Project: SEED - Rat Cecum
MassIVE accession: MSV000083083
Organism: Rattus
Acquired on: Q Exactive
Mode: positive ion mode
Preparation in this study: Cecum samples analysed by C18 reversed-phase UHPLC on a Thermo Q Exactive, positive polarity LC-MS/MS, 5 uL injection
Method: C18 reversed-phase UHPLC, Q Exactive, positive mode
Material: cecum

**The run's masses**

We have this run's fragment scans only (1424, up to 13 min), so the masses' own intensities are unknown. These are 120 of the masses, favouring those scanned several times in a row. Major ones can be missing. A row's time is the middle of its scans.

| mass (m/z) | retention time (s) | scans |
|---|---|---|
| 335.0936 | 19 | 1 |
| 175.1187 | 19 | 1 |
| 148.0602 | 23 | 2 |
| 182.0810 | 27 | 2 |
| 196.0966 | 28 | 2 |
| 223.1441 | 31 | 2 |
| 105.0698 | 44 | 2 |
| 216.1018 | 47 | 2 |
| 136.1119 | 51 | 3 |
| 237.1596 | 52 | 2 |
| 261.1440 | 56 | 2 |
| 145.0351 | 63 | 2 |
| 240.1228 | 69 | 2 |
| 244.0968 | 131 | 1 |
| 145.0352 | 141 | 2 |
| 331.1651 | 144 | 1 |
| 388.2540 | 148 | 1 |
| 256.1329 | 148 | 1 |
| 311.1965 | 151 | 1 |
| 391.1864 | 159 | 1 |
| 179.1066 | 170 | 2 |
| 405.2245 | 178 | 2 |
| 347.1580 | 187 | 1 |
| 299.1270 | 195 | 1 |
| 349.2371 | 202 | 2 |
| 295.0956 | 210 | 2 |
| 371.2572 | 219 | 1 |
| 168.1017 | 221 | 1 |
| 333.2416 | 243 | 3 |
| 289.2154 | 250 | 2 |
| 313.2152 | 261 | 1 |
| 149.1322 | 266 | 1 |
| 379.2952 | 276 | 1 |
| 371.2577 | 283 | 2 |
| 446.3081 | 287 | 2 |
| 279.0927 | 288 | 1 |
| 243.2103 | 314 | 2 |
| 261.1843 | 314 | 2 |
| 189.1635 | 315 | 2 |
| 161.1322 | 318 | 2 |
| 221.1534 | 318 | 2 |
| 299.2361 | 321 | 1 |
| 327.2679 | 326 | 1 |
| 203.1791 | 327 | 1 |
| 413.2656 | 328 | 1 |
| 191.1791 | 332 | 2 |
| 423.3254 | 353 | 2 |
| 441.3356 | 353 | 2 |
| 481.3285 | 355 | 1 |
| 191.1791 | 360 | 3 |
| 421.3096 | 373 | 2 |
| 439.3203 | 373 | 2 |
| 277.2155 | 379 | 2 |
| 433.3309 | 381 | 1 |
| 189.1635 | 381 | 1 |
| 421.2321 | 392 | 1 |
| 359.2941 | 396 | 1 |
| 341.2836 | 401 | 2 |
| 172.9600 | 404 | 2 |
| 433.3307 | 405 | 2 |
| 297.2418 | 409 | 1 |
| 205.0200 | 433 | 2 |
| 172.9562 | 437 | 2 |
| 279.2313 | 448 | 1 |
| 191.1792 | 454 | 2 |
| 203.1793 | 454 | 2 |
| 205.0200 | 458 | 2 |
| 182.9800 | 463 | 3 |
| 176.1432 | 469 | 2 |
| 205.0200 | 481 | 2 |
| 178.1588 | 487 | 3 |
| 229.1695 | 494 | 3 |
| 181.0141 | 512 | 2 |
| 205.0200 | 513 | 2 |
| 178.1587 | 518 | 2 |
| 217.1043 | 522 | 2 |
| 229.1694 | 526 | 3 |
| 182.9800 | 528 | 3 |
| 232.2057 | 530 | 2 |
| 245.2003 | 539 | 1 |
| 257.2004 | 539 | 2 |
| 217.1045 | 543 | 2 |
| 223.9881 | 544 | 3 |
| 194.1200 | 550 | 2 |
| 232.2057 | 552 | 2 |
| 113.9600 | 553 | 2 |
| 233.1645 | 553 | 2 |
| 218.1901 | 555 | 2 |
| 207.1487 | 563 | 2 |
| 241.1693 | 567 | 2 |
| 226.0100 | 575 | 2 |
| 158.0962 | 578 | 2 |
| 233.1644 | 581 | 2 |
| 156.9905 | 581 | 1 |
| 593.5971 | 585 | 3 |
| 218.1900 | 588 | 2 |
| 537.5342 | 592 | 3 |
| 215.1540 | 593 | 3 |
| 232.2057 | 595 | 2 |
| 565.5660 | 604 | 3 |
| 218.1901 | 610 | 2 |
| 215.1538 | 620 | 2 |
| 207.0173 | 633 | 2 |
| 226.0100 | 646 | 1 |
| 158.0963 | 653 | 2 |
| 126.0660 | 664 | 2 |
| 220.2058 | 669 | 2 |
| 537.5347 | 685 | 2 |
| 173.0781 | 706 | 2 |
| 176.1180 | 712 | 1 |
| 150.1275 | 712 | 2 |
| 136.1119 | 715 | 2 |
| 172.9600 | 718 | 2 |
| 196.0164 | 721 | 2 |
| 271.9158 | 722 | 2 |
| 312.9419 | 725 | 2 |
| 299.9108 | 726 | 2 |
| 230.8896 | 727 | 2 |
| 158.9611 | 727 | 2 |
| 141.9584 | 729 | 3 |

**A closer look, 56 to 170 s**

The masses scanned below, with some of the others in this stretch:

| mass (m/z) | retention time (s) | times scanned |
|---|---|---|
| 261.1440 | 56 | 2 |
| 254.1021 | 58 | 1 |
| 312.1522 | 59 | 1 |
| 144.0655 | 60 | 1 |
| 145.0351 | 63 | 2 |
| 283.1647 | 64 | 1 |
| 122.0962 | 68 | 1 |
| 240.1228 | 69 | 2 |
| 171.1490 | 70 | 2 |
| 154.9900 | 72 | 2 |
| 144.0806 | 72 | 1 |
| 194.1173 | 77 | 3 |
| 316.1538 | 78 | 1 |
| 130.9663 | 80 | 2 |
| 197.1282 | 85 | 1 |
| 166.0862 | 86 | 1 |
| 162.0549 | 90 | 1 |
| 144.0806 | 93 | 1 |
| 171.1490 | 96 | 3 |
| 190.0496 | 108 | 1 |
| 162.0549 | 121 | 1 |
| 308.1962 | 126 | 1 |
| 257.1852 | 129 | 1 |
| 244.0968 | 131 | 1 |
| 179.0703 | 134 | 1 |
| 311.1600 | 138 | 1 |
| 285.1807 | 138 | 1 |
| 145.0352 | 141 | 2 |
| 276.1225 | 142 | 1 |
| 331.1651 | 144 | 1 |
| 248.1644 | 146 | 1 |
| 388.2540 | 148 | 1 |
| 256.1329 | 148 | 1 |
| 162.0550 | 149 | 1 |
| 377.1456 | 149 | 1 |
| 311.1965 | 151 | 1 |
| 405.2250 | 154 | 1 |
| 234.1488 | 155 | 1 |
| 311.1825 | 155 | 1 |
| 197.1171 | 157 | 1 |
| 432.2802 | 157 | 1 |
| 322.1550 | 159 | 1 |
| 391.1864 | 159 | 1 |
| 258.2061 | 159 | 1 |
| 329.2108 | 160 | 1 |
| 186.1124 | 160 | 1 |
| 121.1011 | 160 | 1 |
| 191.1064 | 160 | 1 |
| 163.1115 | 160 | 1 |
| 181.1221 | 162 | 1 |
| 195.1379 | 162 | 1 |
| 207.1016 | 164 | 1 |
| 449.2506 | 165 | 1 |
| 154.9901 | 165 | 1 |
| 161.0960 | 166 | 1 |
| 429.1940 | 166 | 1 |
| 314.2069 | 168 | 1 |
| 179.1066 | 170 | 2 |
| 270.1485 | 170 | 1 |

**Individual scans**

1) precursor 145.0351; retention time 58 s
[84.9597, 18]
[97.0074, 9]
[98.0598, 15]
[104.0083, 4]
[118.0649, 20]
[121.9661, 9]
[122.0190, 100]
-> Not annotated.

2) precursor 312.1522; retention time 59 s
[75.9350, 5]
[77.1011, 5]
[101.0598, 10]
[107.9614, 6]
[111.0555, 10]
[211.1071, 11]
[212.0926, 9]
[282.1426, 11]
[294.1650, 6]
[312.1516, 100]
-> Best ion formula, uncertain: C12H23N3NaO5+. This scan alone may not settle the call. Estimated probability 0.82.
Ranked candidates for C12H23N3O5 [M+Na]+:
Ser-Ala-Leu, CC(C)CC(NC(=O)C(C)NC(=O)C(N)CO)C(=O)O: 25%
Ser-Leu-Ala, CC(C)CC(NC(=O)C(N)CO)C(=O)NC(C)C(=O)O: 7%
none of these: 68%
Fragment ions:
101.0598 C5H9O2+
111.0555 C5H7N2O+
211.1071 C10H15N2O3+
282.1426 C11H21N3NaO4+ (CH2O lost)
312.1516 C12H23N3NaO5+ precursor

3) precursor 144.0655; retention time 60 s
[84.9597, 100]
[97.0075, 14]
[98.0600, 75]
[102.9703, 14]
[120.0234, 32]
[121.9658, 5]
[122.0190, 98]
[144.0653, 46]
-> Best ion formula, uncertain: C6H10NO3+. This spectrum alone may not be enough to confirm it. Much of the strong signal is not assigned to this ion.

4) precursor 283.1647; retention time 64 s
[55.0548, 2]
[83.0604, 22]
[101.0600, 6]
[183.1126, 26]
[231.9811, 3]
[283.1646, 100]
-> Best ion formula, uncertain: C14H23N2O4+. Estimated probability 0.62.
Ranked candidates for C14H23N2O4 [M]+:
Cc1n(CCCCC(=O)O)cc[n+]1CCCCC(=O)O (in silico): 16%
none of these: 84%
Fragment ions:
55.0548 C4H7+
83.0604 C4H7N2+
101.0600 C5H9O2+
183.1126 C9H15N2O2+
283.1646 C14H23N2O4+ precursor

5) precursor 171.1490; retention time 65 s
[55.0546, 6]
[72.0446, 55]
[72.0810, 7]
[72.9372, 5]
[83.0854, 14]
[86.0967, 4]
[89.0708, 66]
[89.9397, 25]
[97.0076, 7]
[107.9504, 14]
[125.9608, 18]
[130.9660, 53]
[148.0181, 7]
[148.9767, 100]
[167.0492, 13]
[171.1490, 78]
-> Best ion formula, uncertain: C9H19N2O+.

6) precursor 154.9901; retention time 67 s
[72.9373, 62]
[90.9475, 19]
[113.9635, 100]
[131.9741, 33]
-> Likely inorganic or metal-containing ion. Estimated probability 0.80.

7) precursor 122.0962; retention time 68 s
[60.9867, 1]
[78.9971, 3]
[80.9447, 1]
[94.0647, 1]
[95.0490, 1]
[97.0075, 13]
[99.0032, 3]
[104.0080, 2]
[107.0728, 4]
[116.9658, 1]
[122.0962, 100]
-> Ion C8H12N+, likely [M+H]+ of C8H11N; structure open.

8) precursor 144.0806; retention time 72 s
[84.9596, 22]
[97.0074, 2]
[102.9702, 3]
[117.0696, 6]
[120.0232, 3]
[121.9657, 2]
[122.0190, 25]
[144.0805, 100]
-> Likely inorganic or metal-containing ion. This scan alone may not settle the call. Estimated probability 0.78.

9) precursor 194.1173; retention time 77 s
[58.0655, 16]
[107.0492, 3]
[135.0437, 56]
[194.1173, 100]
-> [M]+ of C11H16NO2; best candidate, uncertain: (4-carboxyphenyl)methyl-trimethylazanium, C[N+](C)(C)Cc1ccc(C(=O)O)cc1. Estimated probability 0.57.
Ranked candidates for C11H16NO2 [M]+:
(4-carboxyphenyl)methyl-trimethylazanium, C[N+](C)(C)Cc1ccc(C(=O)O)cc1: 57%
(3-carboxyphenyl)methyl-trimethylazanium, C[N+](C)(C)Cc1cccc(C(=O)O)c1: 6%
none of these: 37%
Fragment ions:
58.0655 C3H8N+
107.0492 C7H7O+ (C4H9NO lost)
135.0437 C8H7O2+ (C3H9N lost)
194.1173 C11H16NO2+ precursor

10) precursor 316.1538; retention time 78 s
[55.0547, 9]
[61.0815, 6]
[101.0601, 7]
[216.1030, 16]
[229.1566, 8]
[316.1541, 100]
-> Ion formula C18H22NO4+; adduct and structure open. This scan alone may not settle the call.

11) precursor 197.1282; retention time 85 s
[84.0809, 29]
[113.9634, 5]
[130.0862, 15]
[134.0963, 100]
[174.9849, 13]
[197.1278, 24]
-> [M+H]+ of C10H16N2O2, probably alpha-Amino-1H-pyrrole-1-hexanoic acid, NC(CCCCn1cccc1)C(=O)O. Estimated probability 0.72. Likely class: Carboxylic acids and derivatives.
Ranked candidates for C10H16N2O2 [M+H]+:
alpha-Amino-1H-pyrrole-1-hexanoic acid, NC(CCCCn1cccc1)C(=O)O: 72%
none of these: 28%
Fragment ions:
84.0809 C5H10N+
130.0862 C6H12NO2+ (C4H5N lost)
134.0963 C9H12N+ (CH5NO2 lost)
197.1278 C10H17N2O2+ precursor

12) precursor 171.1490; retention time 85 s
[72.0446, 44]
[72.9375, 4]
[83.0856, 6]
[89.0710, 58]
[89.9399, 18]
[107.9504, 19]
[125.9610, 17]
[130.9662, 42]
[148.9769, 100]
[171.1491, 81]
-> Best ion formula, uncertain: C9H19N2O+. Much of the strong signal is not assigned to this ion.

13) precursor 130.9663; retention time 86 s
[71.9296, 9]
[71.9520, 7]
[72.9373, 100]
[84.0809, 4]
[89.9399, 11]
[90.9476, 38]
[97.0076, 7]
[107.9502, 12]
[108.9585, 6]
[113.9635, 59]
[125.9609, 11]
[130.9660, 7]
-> Likely inorganic or metal-containing ion. Estimated probability 0.80.

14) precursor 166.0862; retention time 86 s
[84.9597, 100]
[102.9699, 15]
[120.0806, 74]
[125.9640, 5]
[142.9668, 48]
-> Ion formula C9H12NO2+; adduct and structure open. Much of the strong signal is not assigned to this ion.

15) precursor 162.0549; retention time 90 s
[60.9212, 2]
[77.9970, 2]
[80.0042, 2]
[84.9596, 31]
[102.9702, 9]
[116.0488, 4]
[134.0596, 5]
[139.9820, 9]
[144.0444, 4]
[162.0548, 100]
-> Best ion formula, uncertain: C9H8NO2+.

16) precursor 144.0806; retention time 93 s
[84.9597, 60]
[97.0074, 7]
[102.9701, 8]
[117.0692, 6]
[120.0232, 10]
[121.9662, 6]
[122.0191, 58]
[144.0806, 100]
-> Likely inorganic or metal-containing ion. This scan alone may not settle the call. Estimated probability 0.78.

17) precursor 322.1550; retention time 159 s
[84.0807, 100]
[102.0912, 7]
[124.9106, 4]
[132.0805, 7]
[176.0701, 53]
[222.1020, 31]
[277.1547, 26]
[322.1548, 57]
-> Ranked ion formulas (unconfirmed): C19H20N3O2+, score 0.77. The first would be C19H19N3O2 as [M+H]+. If C19H20N3O2+: assigned product ions: 222.1020 C14H12N3+, 176.0701 C10H10NO2+, 132.0805 C9H10N+, 102.0912 C5H12NO+, 84.0807 C5H10N+.

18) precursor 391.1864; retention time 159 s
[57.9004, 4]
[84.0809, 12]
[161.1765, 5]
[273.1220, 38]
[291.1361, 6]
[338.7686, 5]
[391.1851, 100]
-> Low-mass fragments fit 161.1765 C7H21N4+, 84.0809 C5H10N+. Possible markers: 84.0809 (lysine or pipecolate immonium).

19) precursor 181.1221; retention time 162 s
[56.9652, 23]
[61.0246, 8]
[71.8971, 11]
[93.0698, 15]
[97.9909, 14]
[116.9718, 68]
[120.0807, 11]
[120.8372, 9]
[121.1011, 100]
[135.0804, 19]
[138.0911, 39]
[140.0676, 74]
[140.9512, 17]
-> Losses from the precursor: C2H6O to 135.0804, C2H4O2 to 121.1011. Low-mass fragments fit 138.0911 C8H12NO+, 135.0804 C9H11O+, 121.1011 C9H13+, 120.0807 C8H10N+, 93.0698 C7H9+.

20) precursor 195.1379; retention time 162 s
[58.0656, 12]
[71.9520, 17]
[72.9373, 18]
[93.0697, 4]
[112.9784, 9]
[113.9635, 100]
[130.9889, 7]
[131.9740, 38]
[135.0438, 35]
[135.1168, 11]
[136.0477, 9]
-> Ion C12H19O2+, likely [M+H]+ of C12H18O2; structure open. Much of the strong signal is not assigned to this ion.

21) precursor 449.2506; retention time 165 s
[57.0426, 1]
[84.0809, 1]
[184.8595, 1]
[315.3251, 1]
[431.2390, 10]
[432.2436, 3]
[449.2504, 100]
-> Ion formula C23H38NaO7+; adduct and structure open. This scan alone may not settle the call. Estimated probability 0.94.
Fragment ions:
431.2390 C23H36NaO6+ (H2O lost)
449.2504 C23H38NaO7+ precursor

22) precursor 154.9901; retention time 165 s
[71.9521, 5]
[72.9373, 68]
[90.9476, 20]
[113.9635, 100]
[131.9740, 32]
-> Likely inorganic or metal-containing ion. Estimated probability 0.80.

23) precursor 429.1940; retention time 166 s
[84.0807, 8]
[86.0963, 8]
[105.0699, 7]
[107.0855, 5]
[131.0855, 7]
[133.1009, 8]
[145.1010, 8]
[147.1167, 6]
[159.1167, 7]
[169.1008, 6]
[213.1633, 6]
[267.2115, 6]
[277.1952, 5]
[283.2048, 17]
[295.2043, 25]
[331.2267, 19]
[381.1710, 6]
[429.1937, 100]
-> Low-mass fragments fit 169.1008 C13H13+, 159.1167 C12H15+, 147.1167 C11H15+, 145.1010 C11H13+, 133.1009 C10H13+, 131.0855 C10H11+, 107.0855 C8H11+, 105.0699 C8H9+, 86.0963 C5H12N+, 84.0807 C5H10N+. Possible markers: 86.0963 (leucine or isoleucine immonium), 84.0807 (lysine or pipecolate immonium).

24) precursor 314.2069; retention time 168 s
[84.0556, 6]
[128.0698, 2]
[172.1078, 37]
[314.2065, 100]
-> Ion C15H28N3O4+, likely [M+H]+ of C15H27N3O4; structure open. Estimated probability 0.73.
Ranked candidates for C15H27N3O4 [M+H]+:
CC(C)=CCCC(C(=O)O)C1CN(CC(O)CCO)C(=N)N1: 45%
CC(C)CC1CC(C(=O)O)C2CN(CC(O)CCO)C(=N)N12 (in silico): 3%
none of these: 52%
Fragment ions:
84.0556 C3H6N3+
128.0698 C6H10NO2+
172.1078 C7H14N3O2+
314.2065 C15H28N3O4+ precursor

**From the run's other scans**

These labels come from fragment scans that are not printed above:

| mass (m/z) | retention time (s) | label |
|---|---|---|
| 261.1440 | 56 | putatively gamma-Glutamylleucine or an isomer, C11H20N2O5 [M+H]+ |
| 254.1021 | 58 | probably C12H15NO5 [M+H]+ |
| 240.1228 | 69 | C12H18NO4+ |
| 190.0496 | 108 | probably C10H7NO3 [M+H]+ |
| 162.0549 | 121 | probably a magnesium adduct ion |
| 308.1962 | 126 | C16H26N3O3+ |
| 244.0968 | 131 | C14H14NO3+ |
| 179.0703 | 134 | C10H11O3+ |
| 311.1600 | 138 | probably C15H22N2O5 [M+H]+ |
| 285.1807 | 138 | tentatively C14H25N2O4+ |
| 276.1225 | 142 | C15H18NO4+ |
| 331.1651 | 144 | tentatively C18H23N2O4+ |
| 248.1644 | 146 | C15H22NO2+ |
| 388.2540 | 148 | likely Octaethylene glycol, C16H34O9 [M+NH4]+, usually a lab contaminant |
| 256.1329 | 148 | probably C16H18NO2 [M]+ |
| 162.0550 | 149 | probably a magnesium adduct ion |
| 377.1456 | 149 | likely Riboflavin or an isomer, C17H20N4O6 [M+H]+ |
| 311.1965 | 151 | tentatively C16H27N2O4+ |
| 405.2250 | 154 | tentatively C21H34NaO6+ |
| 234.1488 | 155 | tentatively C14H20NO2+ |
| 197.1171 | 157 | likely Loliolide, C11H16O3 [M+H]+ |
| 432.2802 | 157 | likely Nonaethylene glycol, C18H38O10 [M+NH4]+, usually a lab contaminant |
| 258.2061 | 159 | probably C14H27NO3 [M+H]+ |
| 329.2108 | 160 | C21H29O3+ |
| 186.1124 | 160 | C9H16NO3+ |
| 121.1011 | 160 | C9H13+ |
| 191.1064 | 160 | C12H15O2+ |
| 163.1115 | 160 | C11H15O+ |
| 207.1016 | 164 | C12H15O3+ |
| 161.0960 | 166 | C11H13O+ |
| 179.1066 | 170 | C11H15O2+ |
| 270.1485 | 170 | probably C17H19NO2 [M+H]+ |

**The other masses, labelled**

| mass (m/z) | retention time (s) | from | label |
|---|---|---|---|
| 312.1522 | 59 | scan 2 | tentatively C12H23N3NaO5+ |
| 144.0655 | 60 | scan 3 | tentatively C6H10NO3+ (the spectrum may be mixed) |
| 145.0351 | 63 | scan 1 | unassigned |
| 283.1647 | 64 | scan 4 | tentatively C14H23N2O4+ |
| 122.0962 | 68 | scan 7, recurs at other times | probably C8H11N [M+H]+ (perhaps background, or a peak's tail) |
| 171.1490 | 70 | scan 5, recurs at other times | tentatively C9H19N2O+ (perhaps background, or a peak's tail) |
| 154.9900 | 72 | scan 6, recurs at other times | probably an inorganic or metal-containing ion (perhaps background, or a peak's tail) |
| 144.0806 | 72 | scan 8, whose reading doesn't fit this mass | unassigned |
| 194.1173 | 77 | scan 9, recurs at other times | tentatively (4-carboxyphenyl)methyl-trimethylazanium, C11H16NO2 [M]+, usually a lab contaminant (perhaps background, or a peak's tail) |
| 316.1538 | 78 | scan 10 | probably C18H22NO4+ |
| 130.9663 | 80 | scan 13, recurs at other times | probably an inorganic or metal-containing ion (perhaps background, or a peak's tail) |
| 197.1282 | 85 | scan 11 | likely alpha-Amino-1H-pyrrole-1-hexanoic acid, C10H16N2O2 [M+H]+ |
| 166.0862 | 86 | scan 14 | probably C9H12NO2+ (the spectrum may be mixed) |
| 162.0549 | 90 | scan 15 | tentatively C9H8NO2+ |
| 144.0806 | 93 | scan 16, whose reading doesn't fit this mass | unassigned |
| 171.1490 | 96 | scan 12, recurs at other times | tentatively C9H19N2O+ (the spectrum may be mixed) (perhaps background, or a peak's tail) |
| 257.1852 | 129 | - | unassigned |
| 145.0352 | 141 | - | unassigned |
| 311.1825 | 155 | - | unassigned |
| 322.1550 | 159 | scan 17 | unassigned |
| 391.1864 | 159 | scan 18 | unassigned |
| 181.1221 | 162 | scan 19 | unassigned |
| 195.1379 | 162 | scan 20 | probably C12H18O2 [M+H]+ (the spectrum may be mixed) |
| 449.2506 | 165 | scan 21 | probably C23H38NaO7+ |
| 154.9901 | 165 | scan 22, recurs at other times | probably an inorganic or metal-containing ion (perhaps background, or a peak's tail) |
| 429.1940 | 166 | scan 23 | unassigned |
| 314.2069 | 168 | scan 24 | probably C15H27N3O4 [M+H]+ |